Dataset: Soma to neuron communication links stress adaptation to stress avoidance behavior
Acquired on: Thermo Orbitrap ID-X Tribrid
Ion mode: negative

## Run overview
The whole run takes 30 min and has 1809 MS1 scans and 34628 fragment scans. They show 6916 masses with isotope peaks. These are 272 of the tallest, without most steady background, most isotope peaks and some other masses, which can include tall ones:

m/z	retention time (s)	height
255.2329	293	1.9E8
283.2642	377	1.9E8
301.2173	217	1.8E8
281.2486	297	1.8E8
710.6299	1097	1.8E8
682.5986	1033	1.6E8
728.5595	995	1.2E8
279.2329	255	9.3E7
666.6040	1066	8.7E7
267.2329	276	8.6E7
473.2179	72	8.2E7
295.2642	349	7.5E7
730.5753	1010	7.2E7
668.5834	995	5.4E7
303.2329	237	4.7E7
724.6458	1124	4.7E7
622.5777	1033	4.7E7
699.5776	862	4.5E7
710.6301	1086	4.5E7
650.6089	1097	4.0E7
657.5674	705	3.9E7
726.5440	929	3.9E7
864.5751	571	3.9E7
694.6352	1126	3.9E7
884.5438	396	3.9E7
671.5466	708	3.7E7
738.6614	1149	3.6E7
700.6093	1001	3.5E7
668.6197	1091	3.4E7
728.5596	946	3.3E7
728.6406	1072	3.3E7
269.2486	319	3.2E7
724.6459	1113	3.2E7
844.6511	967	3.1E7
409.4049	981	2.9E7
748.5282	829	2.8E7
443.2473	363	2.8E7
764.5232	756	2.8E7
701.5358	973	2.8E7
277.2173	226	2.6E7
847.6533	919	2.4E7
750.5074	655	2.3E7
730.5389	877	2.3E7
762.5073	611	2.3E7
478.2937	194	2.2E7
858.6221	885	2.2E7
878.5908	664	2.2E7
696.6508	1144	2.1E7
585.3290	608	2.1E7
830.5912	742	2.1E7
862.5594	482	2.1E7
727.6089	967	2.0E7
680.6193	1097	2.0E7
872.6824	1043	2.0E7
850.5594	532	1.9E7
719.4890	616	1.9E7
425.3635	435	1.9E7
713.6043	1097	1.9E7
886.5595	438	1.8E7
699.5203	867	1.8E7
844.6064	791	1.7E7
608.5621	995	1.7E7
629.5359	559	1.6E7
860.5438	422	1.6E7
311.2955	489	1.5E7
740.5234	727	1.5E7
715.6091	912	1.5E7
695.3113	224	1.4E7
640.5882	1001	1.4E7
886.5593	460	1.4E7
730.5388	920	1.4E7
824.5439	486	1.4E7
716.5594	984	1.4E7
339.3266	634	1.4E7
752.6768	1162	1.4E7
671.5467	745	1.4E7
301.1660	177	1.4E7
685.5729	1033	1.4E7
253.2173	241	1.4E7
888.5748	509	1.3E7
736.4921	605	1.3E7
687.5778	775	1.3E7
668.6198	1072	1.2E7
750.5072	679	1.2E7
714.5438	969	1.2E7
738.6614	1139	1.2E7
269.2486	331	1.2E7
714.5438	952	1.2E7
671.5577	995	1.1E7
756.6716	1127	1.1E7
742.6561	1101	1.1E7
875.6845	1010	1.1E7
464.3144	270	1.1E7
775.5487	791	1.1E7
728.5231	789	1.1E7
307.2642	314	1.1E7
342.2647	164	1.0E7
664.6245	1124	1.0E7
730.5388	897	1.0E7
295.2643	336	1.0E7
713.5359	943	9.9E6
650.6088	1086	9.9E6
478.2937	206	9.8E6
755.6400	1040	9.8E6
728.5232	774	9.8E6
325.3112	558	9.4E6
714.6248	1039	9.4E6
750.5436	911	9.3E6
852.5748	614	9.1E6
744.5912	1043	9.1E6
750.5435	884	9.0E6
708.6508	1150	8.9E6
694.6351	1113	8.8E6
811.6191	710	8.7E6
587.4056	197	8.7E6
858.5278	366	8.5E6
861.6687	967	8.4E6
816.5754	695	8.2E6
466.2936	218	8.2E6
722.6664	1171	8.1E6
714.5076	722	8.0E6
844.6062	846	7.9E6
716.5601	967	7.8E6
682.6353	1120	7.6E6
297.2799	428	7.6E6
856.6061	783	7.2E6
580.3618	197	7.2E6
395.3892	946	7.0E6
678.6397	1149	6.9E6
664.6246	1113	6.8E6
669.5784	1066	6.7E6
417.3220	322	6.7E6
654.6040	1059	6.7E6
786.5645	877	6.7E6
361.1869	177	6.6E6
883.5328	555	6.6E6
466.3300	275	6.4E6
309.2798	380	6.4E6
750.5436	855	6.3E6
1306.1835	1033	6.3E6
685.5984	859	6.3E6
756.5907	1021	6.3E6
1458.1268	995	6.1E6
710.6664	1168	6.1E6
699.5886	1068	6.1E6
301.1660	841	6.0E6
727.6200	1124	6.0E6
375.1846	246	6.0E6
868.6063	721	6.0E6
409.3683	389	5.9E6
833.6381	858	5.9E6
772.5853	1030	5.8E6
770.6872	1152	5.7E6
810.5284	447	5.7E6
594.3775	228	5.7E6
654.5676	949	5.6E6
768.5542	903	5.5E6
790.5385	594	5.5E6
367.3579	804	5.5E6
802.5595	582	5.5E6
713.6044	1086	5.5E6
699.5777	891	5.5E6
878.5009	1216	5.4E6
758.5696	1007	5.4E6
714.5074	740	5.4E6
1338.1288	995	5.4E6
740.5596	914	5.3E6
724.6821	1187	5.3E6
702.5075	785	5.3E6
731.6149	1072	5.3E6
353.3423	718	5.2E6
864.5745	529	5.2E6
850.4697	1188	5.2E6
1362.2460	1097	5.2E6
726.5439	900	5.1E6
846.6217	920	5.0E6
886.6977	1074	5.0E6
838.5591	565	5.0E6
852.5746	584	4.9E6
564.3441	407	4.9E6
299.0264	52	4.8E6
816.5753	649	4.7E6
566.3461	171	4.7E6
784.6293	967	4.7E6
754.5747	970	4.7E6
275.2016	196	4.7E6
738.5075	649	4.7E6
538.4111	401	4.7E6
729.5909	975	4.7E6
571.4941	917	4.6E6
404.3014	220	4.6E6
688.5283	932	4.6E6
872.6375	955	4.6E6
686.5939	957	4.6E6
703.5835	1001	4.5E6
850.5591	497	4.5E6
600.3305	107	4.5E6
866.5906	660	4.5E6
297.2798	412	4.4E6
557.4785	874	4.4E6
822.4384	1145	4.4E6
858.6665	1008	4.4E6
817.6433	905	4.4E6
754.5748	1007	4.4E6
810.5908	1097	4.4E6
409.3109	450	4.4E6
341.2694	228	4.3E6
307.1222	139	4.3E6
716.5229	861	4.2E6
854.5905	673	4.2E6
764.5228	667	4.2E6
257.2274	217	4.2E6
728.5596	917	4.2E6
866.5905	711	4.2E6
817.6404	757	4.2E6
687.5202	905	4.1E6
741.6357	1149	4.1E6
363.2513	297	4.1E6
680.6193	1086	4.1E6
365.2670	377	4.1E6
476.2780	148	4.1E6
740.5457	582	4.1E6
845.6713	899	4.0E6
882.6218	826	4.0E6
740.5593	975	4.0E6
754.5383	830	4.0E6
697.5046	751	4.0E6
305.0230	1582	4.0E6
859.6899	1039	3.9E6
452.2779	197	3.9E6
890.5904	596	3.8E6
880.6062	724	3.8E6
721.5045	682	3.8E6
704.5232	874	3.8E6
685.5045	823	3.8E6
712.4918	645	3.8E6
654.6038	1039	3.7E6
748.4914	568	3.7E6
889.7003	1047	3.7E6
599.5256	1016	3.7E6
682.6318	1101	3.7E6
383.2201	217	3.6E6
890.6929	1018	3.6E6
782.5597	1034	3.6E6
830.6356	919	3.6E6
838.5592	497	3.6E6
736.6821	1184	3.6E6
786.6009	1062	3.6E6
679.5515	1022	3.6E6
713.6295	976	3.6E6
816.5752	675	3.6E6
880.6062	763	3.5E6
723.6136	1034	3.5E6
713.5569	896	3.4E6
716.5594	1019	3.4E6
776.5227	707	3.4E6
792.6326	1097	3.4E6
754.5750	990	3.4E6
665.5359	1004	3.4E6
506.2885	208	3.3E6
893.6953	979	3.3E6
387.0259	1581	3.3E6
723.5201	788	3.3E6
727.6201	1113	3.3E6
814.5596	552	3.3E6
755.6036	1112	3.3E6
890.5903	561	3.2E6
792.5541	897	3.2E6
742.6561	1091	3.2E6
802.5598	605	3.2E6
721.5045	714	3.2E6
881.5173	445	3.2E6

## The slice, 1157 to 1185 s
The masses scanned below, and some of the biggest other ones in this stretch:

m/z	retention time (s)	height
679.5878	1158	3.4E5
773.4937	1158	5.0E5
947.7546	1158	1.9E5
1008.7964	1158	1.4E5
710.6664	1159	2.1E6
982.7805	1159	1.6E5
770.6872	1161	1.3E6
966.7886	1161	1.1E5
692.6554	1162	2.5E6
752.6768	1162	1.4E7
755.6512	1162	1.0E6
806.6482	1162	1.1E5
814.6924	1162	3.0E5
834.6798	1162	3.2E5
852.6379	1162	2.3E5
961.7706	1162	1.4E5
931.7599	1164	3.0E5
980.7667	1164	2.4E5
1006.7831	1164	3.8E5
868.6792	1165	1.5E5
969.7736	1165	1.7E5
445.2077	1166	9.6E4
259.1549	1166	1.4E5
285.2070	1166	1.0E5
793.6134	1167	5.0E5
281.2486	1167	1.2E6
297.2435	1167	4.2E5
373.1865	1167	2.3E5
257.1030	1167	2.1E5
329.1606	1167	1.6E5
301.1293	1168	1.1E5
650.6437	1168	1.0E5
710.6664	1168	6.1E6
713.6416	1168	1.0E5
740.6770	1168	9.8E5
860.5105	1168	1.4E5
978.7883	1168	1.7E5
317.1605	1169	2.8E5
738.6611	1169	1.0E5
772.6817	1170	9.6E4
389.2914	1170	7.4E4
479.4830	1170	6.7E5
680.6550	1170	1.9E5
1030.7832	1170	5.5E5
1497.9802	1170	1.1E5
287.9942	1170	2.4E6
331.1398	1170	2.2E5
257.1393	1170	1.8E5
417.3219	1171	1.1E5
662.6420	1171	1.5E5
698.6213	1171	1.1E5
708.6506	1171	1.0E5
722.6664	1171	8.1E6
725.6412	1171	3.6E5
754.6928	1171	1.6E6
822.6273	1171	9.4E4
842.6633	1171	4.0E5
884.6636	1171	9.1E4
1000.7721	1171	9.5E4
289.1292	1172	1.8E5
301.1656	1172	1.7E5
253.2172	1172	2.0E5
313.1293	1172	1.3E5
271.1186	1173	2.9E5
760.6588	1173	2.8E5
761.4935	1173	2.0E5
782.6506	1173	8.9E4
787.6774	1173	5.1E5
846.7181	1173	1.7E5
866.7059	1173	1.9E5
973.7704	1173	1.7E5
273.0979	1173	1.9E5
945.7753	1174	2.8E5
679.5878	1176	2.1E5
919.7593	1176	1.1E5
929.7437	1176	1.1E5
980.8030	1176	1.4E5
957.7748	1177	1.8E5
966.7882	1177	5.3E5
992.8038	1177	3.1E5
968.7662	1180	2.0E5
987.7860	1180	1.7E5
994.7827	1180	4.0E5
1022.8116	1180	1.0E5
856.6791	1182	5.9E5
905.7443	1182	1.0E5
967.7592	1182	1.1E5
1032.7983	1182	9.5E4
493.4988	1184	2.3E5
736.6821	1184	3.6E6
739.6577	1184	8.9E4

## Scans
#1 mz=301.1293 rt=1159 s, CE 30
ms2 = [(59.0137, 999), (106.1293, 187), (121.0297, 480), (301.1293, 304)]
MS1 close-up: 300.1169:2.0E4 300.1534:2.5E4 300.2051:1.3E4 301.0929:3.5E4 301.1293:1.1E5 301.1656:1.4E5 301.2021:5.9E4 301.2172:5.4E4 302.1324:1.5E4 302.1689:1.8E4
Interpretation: Best ion formula, uncertain: C14H21O7-. The spectrum may be mixed.
Peaks:
- m/z 59.0137 C2H3O2-
- m/z 121.0297 C7H5O2-
- m/z 301.1293 precursor

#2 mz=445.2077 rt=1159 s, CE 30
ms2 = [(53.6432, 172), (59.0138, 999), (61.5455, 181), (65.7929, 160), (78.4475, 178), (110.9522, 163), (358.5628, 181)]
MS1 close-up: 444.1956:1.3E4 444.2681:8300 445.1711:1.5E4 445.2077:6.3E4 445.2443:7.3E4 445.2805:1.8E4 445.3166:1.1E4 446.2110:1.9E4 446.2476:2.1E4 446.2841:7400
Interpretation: Best ion formula, uncertain: C21H33O10-. A better scan would help confirm this. The spectrum may be mixed.

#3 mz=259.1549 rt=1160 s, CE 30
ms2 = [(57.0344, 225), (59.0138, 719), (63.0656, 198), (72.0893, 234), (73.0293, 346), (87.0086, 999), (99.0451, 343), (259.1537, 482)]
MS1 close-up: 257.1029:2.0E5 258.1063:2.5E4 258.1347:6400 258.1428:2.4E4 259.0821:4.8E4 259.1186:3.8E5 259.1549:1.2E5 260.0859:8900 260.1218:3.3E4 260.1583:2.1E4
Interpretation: Composition C13H23O5-; not identified further.
Peaks:
- m/z 57.0344 C3H5O-
- m/z 59.0138 C2H3O2-
- m/z 73.0293 C3H5O2-
- m/z 87.0086 C3H3O3-
- m/z 99.0451 C5H7O2-
- m/z 259.1537 precursor

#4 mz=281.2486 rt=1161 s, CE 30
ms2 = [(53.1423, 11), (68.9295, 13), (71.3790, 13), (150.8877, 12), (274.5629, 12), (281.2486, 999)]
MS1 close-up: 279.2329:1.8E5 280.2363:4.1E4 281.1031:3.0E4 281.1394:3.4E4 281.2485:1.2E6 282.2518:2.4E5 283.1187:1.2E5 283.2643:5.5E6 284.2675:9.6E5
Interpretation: Best ion formula, uncertain: C18H33O2-. A better scan would help confirm this.

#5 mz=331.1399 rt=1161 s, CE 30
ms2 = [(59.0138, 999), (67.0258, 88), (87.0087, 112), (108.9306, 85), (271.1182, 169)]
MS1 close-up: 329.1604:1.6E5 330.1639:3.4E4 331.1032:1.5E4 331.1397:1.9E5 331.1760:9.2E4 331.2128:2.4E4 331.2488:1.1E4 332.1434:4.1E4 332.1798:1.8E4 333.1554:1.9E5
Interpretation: Composition C15H23O8-; not identified further.
Peaks:
- m/z 59.0138 C2H3O2-
- m/z 87.0087 C3H3O3-
- m/z 271.1182 C13H19O6- (C2H4O2 lost)

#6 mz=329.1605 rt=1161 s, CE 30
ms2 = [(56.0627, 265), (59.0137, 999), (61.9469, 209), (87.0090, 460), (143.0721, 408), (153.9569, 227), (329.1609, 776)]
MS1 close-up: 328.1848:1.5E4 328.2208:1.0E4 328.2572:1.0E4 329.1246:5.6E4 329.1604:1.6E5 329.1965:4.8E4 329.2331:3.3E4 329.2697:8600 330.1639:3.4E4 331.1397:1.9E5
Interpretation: Composition C16H25O7-; not identified further. A better scan would help confirm this.
Peaks:
- m/z 59.0137 C2H3O2-
- m/z 87.0090 C3H3O3-
- m/z 143.0721 C7H11O3-
- m/z 329.1609 precursor

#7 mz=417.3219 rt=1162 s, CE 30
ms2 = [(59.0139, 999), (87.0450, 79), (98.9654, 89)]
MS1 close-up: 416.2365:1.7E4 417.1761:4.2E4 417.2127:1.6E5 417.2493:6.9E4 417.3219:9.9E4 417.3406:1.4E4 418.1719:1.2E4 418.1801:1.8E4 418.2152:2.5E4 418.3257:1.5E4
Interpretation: Composition C23H45O6-; not identified further. The spectrum may be mixed.
Peaks:
- m/z 59.0139 C2H3O2-
- m/z 87.0450 C4H7O2-

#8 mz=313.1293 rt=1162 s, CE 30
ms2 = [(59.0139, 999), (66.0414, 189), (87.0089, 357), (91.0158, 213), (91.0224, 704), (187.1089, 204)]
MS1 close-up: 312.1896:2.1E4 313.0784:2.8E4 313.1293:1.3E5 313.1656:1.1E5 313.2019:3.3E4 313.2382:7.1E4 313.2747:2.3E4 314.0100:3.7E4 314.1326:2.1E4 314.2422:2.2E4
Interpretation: Composition C15H21O7-; not identified further. Another ion of the same compound would help confirm this.
Peaks:
- m/z 59.0139 C2H3O2-
- m/z 87.0089 C3H3O3-

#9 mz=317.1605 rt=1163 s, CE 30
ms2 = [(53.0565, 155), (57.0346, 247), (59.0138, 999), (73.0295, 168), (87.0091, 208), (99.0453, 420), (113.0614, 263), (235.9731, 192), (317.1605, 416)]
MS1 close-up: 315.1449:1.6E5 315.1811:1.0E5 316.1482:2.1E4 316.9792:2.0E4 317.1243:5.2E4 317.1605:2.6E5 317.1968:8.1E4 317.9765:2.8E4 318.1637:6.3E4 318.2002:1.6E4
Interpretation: Best ion formula, uncertain: C15H25O7-.
Peaks:
- m/z 57.0346 C3H5O-
- m/z 59.0138 C2H3O2-
- m/z 73.0295 C3H5O2-
- m/z 87.0091 C3H3O3-
- m/z 99.0453 C5H7O2-
- m/z 113.0614 C6H9O2-
- m/z 317.1605 precursor

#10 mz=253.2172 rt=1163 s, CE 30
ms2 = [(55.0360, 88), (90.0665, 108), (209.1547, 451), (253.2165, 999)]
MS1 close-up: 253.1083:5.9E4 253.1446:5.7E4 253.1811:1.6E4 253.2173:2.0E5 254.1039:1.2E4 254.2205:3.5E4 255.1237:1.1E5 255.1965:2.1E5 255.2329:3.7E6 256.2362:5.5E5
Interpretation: Composition C16H29O2-; not identified further. May be an in-source fragment.
Peaks:
- m/z 209.1547 C13H21O2- (C3H8 lost)
- m/z 253.2165 precursor

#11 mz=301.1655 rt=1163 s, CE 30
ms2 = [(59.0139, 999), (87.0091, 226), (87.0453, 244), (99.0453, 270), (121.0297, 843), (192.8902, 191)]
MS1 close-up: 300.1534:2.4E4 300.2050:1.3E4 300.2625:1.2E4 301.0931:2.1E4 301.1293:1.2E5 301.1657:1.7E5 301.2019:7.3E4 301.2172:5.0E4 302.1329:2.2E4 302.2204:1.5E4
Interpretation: Composition C15H25O6-; not identified further.
Peaks:
- m/z 59.0139 C2H3O2-
- m/z 87.0091 C3H3O3-
- m/z 87.0453 C4H7O2-
- m/z 99.0453 C5H7O2-
- m/z 121.0297 C7H5O2-

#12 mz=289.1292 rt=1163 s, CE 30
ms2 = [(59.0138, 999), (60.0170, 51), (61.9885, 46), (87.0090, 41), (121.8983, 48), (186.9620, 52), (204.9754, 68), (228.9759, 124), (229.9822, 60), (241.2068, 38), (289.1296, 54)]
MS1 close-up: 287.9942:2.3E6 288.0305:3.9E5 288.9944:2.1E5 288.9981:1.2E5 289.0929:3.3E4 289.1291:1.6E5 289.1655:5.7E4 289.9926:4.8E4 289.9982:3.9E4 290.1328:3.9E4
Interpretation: Composition C13H21O7-; not identified further. Another ion of the same compound would help confirm this.
Peaks:
- m/z 59.0138 C2H3O2-
- m/z 87.0090 C3H3O3-
- m/z 289.1296 precursor

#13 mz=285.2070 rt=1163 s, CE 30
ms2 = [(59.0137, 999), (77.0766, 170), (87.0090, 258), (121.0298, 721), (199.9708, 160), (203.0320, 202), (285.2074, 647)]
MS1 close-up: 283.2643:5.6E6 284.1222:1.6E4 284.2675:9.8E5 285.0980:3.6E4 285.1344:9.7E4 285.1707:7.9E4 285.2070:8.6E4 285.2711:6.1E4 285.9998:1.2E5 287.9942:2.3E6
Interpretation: Composition C16H29O4-; not identified further.
Peaks:
- m/z 59.0137 C2H3O2-
- m/z 87.0090 C3H3O3-
- m/z 121.0298 C7H5O2-
- m/z 285.2074 precursor

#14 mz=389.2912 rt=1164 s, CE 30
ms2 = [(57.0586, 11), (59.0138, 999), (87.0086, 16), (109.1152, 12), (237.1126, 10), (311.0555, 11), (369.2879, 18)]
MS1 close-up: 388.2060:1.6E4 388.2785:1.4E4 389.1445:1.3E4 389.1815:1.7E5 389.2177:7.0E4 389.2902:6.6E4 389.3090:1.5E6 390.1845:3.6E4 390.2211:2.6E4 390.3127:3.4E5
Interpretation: Composition C21H41O6-; not identified further. A better scan would help confirm this. The spectrum may be mixed.
Peaks:
- m/z 59.0138 C2H3O2-

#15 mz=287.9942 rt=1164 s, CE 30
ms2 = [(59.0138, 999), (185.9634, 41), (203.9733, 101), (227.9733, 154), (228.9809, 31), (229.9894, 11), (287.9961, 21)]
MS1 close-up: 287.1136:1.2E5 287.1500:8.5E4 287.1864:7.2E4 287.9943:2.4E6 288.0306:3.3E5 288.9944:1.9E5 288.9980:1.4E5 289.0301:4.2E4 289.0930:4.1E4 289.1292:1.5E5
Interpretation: Precursor loses C2H4O2 to 227.9733. Formula candidates: C6H11NO8PS-, score 0.39.

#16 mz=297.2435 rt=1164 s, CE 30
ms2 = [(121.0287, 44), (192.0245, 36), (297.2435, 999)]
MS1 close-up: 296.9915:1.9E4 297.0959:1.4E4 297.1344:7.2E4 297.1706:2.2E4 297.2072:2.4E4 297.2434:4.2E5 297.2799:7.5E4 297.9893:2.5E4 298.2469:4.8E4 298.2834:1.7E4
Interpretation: Composition C18H33O3-; not identified further. A better scan would help confirm this.

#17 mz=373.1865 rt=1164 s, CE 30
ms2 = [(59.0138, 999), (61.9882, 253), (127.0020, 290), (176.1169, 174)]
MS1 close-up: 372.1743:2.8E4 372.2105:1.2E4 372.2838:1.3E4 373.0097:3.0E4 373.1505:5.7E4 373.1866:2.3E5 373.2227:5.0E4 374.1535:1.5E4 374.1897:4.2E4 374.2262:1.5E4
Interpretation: Best ion formula, uncertain: C18H29O8-.
Peaks:
- m/z 59.0138 C2H3O2-

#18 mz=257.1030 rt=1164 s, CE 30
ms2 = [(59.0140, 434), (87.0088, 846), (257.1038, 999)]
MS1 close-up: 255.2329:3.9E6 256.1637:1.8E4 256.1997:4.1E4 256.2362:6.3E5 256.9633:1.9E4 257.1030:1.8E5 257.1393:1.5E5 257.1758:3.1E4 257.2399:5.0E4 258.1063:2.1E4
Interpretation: Composition C12H17O6-; not identified further. A better scan would help confirm this. The spectrum may be mixed.
Peaks:
- m/z 59.0140 C2H3O2-
- m/z 87.0088 C3H3O3-
- m/z 257.1038 precursor

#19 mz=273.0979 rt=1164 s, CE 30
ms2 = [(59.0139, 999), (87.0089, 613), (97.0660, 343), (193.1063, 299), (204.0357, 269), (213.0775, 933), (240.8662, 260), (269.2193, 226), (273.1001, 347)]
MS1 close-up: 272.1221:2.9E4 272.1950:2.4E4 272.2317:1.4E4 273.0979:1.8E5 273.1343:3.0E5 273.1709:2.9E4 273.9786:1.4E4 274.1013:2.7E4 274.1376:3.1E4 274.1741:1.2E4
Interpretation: Composition C12H17O7-; not identified further.
Peaks:
- m/z 59.0139 C2H3O2-
- m/z 87.0089 C3H3O3-
- m/z 97.0660 C6H9O-
- m/z 213.0775 C10H13O5- (C2H4O2 lost)
- m/z 273.1001 precursor

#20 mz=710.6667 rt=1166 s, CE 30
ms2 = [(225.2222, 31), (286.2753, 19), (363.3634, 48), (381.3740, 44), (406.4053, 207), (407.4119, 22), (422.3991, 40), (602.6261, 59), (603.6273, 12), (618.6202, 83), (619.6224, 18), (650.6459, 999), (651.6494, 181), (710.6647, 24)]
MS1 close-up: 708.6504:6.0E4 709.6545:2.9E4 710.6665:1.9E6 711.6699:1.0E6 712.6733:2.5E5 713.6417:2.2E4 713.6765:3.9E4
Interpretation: Composition C44H88NO5-; not identified further.
Peaks:
- m/z 363.3634 C25H47O-
- m/z 381.3740 C25H49O2-
- m/z 406.4053 C27H52NO-
- m/z 602.6261 C41H80NO-
- m/z 618.6202 C41H80NO2- (C3H8O3 lost)
- m/z 650.6459 C42H84NO3- (C2H4O2 lost)
- m/z 710.6647 precursor

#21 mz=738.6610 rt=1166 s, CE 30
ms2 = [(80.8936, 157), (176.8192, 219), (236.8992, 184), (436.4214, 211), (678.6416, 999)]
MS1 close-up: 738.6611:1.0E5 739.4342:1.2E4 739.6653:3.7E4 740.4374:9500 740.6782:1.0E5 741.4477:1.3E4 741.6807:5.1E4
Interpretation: Composition C45H88NO6-; not identified further. Likely class: Sphingolipids.
Peaks:
- m/z 678.6416 C43H84NO4- (C2H4O2 lost)

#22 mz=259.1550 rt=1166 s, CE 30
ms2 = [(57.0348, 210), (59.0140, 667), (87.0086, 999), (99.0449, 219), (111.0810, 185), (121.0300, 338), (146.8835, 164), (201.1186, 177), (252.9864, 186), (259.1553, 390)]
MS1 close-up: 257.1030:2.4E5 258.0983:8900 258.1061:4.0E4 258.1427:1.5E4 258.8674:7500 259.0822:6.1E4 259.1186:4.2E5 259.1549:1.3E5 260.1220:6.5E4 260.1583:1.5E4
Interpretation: Composition C13H23O5-; not identified further.
Peaks:
- m/z 57.0348 C3H5O-
- m/z 59.0140 C2H3O2-
- m/z 87.0086 C3H3O3-
- m/z 99.0449 C5H7O2-
- m/z 111.0810 C7H11O-
- m/z 121.0300 C7H5O2-
- m/z 259.1553 precursor

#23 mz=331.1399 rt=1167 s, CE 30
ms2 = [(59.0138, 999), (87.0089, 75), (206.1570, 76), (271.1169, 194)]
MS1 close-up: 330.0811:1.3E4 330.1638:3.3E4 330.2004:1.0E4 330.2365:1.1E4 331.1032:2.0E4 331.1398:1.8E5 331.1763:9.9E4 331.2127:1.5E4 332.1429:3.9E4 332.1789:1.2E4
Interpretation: Composition C15H23O8-; not identified further.
Peaks:
- m/z 59.0138 C2H3O2-
- m/z 87.0089 C3H3O3-

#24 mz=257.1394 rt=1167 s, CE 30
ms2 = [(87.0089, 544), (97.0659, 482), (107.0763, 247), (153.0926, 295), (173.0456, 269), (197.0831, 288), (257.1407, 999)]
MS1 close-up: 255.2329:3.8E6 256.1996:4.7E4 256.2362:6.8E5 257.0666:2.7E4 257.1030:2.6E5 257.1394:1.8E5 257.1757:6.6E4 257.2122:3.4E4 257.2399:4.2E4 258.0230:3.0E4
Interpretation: Composition C13H21O5-; not identified further.
Peaks:
- m/z 87.0089 C3H3O3-
- m/z 97.0659 C6H9O-
- m/z 153.0926 C9H13O2-
- m/z 173.0456 C7H9O5- (C6H12 lost)
- m/z 257.1407 precursor

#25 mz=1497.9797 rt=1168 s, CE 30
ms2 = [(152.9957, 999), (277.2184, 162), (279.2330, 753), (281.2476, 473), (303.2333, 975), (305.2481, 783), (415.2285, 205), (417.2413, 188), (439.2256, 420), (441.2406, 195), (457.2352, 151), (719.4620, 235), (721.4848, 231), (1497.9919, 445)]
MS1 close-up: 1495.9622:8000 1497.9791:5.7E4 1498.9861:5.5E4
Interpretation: Ion C85H143O17P2-, likely [M-H]- of C85H144O17P2; structure open. Likely class: Glycerophospholipids.
Peaks:
- m/z 152.9957 C3H6O5P-
- m/z 279.2330 C18H31O2-
- m/z 303.2333 C20H31O2-
- m/z 305.2481 C20H33O2-
- m/z 415.2285 C28H31O3-
- m/z 417.2413 C21H38O6P-
- m/z 439.2256 C23H36O6P-
- m/z 441.2406 C23H38O6P-
- m/z 457.2352 C23H38O7P-
- m/z 1497.9919 precursor

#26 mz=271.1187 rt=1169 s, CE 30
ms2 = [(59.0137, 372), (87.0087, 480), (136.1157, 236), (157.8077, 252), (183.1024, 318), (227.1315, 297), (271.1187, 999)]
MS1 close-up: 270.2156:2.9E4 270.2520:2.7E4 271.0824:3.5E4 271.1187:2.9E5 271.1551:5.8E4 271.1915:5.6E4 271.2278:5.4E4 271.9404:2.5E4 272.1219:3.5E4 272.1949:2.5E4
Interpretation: Composition C13H19O6-; not identified further.
Peaks:
- m/z 59.0137 C2H3O2-
- m/z 87.0087 C3H3O3-
- m/z 183.1024 C10H15O3- (C3H4O3 lost)
- m/z 271.1187 precursor

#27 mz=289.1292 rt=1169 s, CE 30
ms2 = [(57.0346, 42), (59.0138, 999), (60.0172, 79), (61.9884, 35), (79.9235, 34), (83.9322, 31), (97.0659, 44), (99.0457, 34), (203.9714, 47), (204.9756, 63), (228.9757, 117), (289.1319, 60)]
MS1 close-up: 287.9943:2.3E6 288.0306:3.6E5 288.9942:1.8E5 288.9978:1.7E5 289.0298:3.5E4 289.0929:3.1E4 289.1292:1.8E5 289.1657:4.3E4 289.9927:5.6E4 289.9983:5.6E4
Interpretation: Composition C13H21O7-; not identified further. Another ion of the same compound would help confirm this.
Peaks:
- m/z 57.0346 C3H5O-
- m/z 59.0138 C2H3O2-
- m/z 97.0659 C6H9O-
- m/z 289.1319 precursor

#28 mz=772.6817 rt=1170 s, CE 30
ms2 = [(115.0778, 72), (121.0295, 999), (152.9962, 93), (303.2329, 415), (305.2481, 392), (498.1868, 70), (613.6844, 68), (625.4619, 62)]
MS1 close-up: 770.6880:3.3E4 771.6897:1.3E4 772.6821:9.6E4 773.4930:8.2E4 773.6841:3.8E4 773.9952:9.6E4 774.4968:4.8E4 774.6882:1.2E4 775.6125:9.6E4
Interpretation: Tentatively the lipid Cer 48:4;O2 (C48H89NO3, [M+HCOO]-).
Peaks:
- m/z 121.0295 C7H5O2-
- m/z 303.2329 C20H31O2-
- m/z 305.2481 C20H33O2-

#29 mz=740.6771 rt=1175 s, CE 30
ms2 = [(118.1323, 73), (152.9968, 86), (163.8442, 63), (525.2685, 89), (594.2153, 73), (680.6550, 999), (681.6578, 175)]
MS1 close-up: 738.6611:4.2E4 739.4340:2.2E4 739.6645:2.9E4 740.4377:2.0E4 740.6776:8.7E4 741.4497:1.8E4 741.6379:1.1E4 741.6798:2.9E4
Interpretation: Tentatively the lipid Cer 43:0;O3 (C43H87NO4, [M+CH3COO]-). A better scan would help confirm this.
Peaks:
- m/z 680.6550 C43H86NO4- (C2H4O2 lost)

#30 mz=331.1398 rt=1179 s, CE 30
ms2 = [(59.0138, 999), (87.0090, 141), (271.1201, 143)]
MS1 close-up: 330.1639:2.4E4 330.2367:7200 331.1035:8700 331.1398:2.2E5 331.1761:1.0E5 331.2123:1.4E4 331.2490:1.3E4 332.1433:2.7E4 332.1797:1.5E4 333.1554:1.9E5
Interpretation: Composition C15H23O8-; not identified further.
Peaks:
- m/z 59.0138 C2H3O2-
- m/z 87.0090 C3H3O3-

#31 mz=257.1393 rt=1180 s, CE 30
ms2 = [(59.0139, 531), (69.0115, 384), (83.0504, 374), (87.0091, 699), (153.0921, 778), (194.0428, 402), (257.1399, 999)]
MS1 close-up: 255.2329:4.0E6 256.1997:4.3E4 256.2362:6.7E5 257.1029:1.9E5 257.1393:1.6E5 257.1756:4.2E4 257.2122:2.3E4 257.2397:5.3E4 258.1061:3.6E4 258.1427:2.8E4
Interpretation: Composition C13H21O5-; not identified further.
Peaks:
- m/z 59.0139 C2H3O2-
- m/z 83.0504 C5H7O-
- m/z 87.0091 C3H3O3-
- m/z 153.0921 C9H13O2-
- m/z 257.1399 precursor

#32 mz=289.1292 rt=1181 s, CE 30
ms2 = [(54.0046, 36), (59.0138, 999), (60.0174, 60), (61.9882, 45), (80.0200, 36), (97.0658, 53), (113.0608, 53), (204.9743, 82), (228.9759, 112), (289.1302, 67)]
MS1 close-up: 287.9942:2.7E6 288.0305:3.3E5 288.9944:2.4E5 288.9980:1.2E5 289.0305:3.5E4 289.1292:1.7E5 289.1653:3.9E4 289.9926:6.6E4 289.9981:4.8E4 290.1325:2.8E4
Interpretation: Composition C13H21O7-; not identified further. Another ion of the same compound would help confirm this.
Peaks:
- m/z 59.0138 C2H3O2-
- m/z 97.0658 C6H9O-
- m/z 113.0608 C6H9O2-
- m/z 289.1302 precursor

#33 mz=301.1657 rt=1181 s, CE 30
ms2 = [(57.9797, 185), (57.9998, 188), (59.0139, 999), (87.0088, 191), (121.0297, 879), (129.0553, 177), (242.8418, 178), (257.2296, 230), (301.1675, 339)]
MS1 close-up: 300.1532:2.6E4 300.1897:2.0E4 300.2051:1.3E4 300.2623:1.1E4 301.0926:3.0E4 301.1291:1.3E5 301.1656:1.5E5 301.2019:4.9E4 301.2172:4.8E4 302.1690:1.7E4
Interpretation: Composition C15H25O6-; not identified further.
Peaks:
- m/z 59.0139 C2H3O2-
- m/z 87.0088 C3H3O3-
- m/z 121.0297 C7H5O2-
- m/z 129.0553 C6H9O3-
- m/z 301.1675 precursor

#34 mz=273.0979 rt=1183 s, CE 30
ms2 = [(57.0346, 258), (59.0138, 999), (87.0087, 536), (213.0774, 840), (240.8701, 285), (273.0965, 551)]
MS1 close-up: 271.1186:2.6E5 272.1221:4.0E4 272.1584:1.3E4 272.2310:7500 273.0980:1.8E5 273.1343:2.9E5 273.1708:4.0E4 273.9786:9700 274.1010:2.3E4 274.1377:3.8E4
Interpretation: Composition C12H17O7-; not identified further.
Peaks:
- m/z 57.0346 C3H5O-
- m/z 59.0138 C2H3O2-
- m/z 87.0087 C3H3O3-
- m/z 213.0774 C10H13O5- (C2H4O2 lost)
- m/z 273.0965 precursor

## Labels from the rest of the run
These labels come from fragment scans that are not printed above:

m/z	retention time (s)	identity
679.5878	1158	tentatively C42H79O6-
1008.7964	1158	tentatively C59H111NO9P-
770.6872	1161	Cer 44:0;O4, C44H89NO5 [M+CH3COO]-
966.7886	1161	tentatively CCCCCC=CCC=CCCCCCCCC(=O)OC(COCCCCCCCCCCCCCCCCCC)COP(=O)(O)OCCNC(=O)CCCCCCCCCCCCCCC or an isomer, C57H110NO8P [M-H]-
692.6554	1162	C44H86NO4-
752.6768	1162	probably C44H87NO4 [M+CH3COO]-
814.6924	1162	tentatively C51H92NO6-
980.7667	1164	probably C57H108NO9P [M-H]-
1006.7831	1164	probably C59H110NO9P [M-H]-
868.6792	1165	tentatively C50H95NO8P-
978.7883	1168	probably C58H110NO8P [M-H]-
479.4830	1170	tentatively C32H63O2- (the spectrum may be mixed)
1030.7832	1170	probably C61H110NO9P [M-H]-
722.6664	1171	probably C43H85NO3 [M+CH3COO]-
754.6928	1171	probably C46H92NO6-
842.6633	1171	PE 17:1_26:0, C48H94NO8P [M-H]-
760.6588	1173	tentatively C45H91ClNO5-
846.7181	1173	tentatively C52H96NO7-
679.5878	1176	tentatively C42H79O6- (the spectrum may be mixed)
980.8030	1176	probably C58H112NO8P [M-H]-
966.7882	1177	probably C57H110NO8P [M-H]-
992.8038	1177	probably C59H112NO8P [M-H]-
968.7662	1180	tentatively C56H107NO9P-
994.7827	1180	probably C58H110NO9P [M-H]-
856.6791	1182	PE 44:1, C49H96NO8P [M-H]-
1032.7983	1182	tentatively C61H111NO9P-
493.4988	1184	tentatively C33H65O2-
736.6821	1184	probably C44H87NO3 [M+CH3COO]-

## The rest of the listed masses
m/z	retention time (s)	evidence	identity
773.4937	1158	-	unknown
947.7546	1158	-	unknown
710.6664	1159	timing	probably [M-H]- of the molecule that gives 770.6872 (Cer 44:0;O4)
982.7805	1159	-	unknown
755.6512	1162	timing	probably [M+NO3]- of the molecule that gives 692.6554 (C44H87NO4)
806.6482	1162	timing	probably [M+CF3COO]- of the molecule that gives 692.6554 (C44H87NO4)
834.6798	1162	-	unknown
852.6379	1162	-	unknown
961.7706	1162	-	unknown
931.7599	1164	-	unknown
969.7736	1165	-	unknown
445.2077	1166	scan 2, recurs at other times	tentatively C21H33O10- (the spectrum may be mixed) (perhaps background, or a peak's tail)
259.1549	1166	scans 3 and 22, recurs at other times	C13H23O5- (perhaps background, or a peak's tail)
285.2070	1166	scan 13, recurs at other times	C16H29O4- (perhaps background, or a peak's tail)
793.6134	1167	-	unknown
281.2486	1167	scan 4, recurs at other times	tentatively C18H33O2- (perhaps background, or a peak's tail)
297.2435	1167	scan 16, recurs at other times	probably C18H33O3- (perhaps background, or a peak's tail)
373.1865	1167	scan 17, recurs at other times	tentatively C18H29O8- (perhaps background, or a peak's tail)
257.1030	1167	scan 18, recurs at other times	probably C12H17O6- (the spectrum may be mixed) (perhaps background, or a peak's tail)
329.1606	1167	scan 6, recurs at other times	probably C16H25O7- (perhaps background, or a peak's tail)
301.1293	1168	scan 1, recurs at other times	tentatively C14H21O7- (the spectrum may be mixed) (perhaps background, or a peak's tail)
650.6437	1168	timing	probably [M-H]- of the molecule that gives 710.6664 (C42H85NO3)
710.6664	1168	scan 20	C44H88NO5-, which with 650.6437 and 713.6416 fits [M+CH3COO]- of C42H85NO3
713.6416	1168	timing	probably [M+NO3]- of the molecule that gives 710.6664 (C42H85NO3)
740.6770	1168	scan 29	tentatively Cer 43:0;O3, C43H87NO4 [M+CH3COO]-
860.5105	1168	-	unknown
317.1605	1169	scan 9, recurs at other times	tentatively C15H25O7- (perhaps background, or a peak's tail)
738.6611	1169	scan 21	C45H88NO6-
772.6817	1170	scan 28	tentatively Cer 48:4;O2, C48H89NO3 [M+HCOO]-
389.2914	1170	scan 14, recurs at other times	probably C21H41O6- (the spectrum may be mixed) (perhaps background, or a peak's tail)
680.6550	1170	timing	probably [M-H]- of the molecule that gives 740.6770 (tentatively Cer 43:0;O3)
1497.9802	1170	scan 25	probably C85H144O17P2 [M-H]-
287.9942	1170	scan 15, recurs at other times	unknown (perhaps background, or a peak's tail)
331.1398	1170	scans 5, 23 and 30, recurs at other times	C15H23O8- (perhaps background, or a peak's tail)
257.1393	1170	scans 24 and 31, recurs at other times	C13H21O5- (perhaps background, or a peak's tail)
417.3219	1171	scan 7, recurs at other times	C23H45O6- (the spectrum may be mixed) (perhaps background, or a peak's tail)
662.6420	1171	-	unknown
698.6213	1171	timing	probably [M+Cl]- of the molecule that gives 722.6664 (C43H85NO3)
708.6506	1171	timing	probably [M+HCOO]- of the molecule that gives 722.6664 (C43H85NO3)
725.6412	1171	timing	probably [M+NO3]- of the molecule that gives 722.6664 (C43H85NO3)
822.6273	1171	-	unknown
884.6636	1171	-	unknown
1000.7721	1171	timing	probably [M+Na-2H]- of the molecule that gives 978.7883 (C58H110NO8P)
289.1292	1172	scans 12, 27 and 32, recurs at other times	probably C13H21O7- (perhaps background, or a peak's tail)
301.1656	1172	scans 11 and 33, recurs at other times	C15H25O6- (perhaps background, or a peak's tail)
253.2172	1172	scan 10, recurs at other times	C16H29O2- (perhaps background, or a peak's tail)
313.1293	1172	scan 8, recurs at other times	probably C15H21O7- (perhaps background, or a peak's tail)
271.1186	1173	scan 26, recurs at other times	C13H19O6- (perhaps background, or a peak's tail)
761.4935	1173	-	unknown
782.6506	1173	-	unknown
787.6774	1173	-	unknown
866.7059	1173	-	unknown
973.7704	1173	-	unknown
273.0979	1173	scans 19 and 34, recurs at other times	C12H17O7- (perhaps background, or a peak's tail)
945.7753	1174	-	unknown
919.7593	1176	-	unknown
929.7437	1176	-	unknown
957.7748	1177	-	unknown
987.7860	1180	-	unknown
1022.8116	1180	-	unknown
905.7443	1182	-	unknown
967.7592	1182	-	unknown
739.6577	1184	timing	probably [M+NO3]- of the molecule that gives 736.6821 (C44H87NO3)

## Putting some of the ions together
- At 1161 s, 2 masses probably come from one molecule, Cer 44:0;O4 (C44H89NO5): 770.6872 [M+CH3COO]- and 710.6664 [M-H]-.
- At 1162 s, 3 masses probably come from one molecule, C44H87NO4: 692.6554 [M-H]-, 755.6512 [M+NO3]- and 806.6482 [M+CF3COO]-.
- At 1168 s, 2 masses probably come from one molecule, tentatively Cer 43:0;O3 (C43H87NO4): 740.6770 [M+CH3COO]- and 680.6550 [M-H]-.
- At 1168 s, 2 masses probably come from one molecule, C58H110NO8P: 978.7883 [M-H]- and 1000.7721 [M+Na-2H]-.
- At 1168 s, 3 masses probably come from one molecule, C42H85NO3: 710.6664 [M+CH3COO]-, 650.6437 [M-H]- and 713.6416 [M+NO3]-.
- At 1171 s, 4 masses probably come from one molecule, C43H85NO3: 722.6664 [M+CH3COO]-, 708.6506 [M+HCOO]-, 698.6213 [M+Cl]- and 725.6412 [M+NO3]-.
- At 1184 s, 2 masses probably come from one molecule, C44H87NO3: 736.6821 [M+CH3COO]- and 739.6577 [M+NO3]-.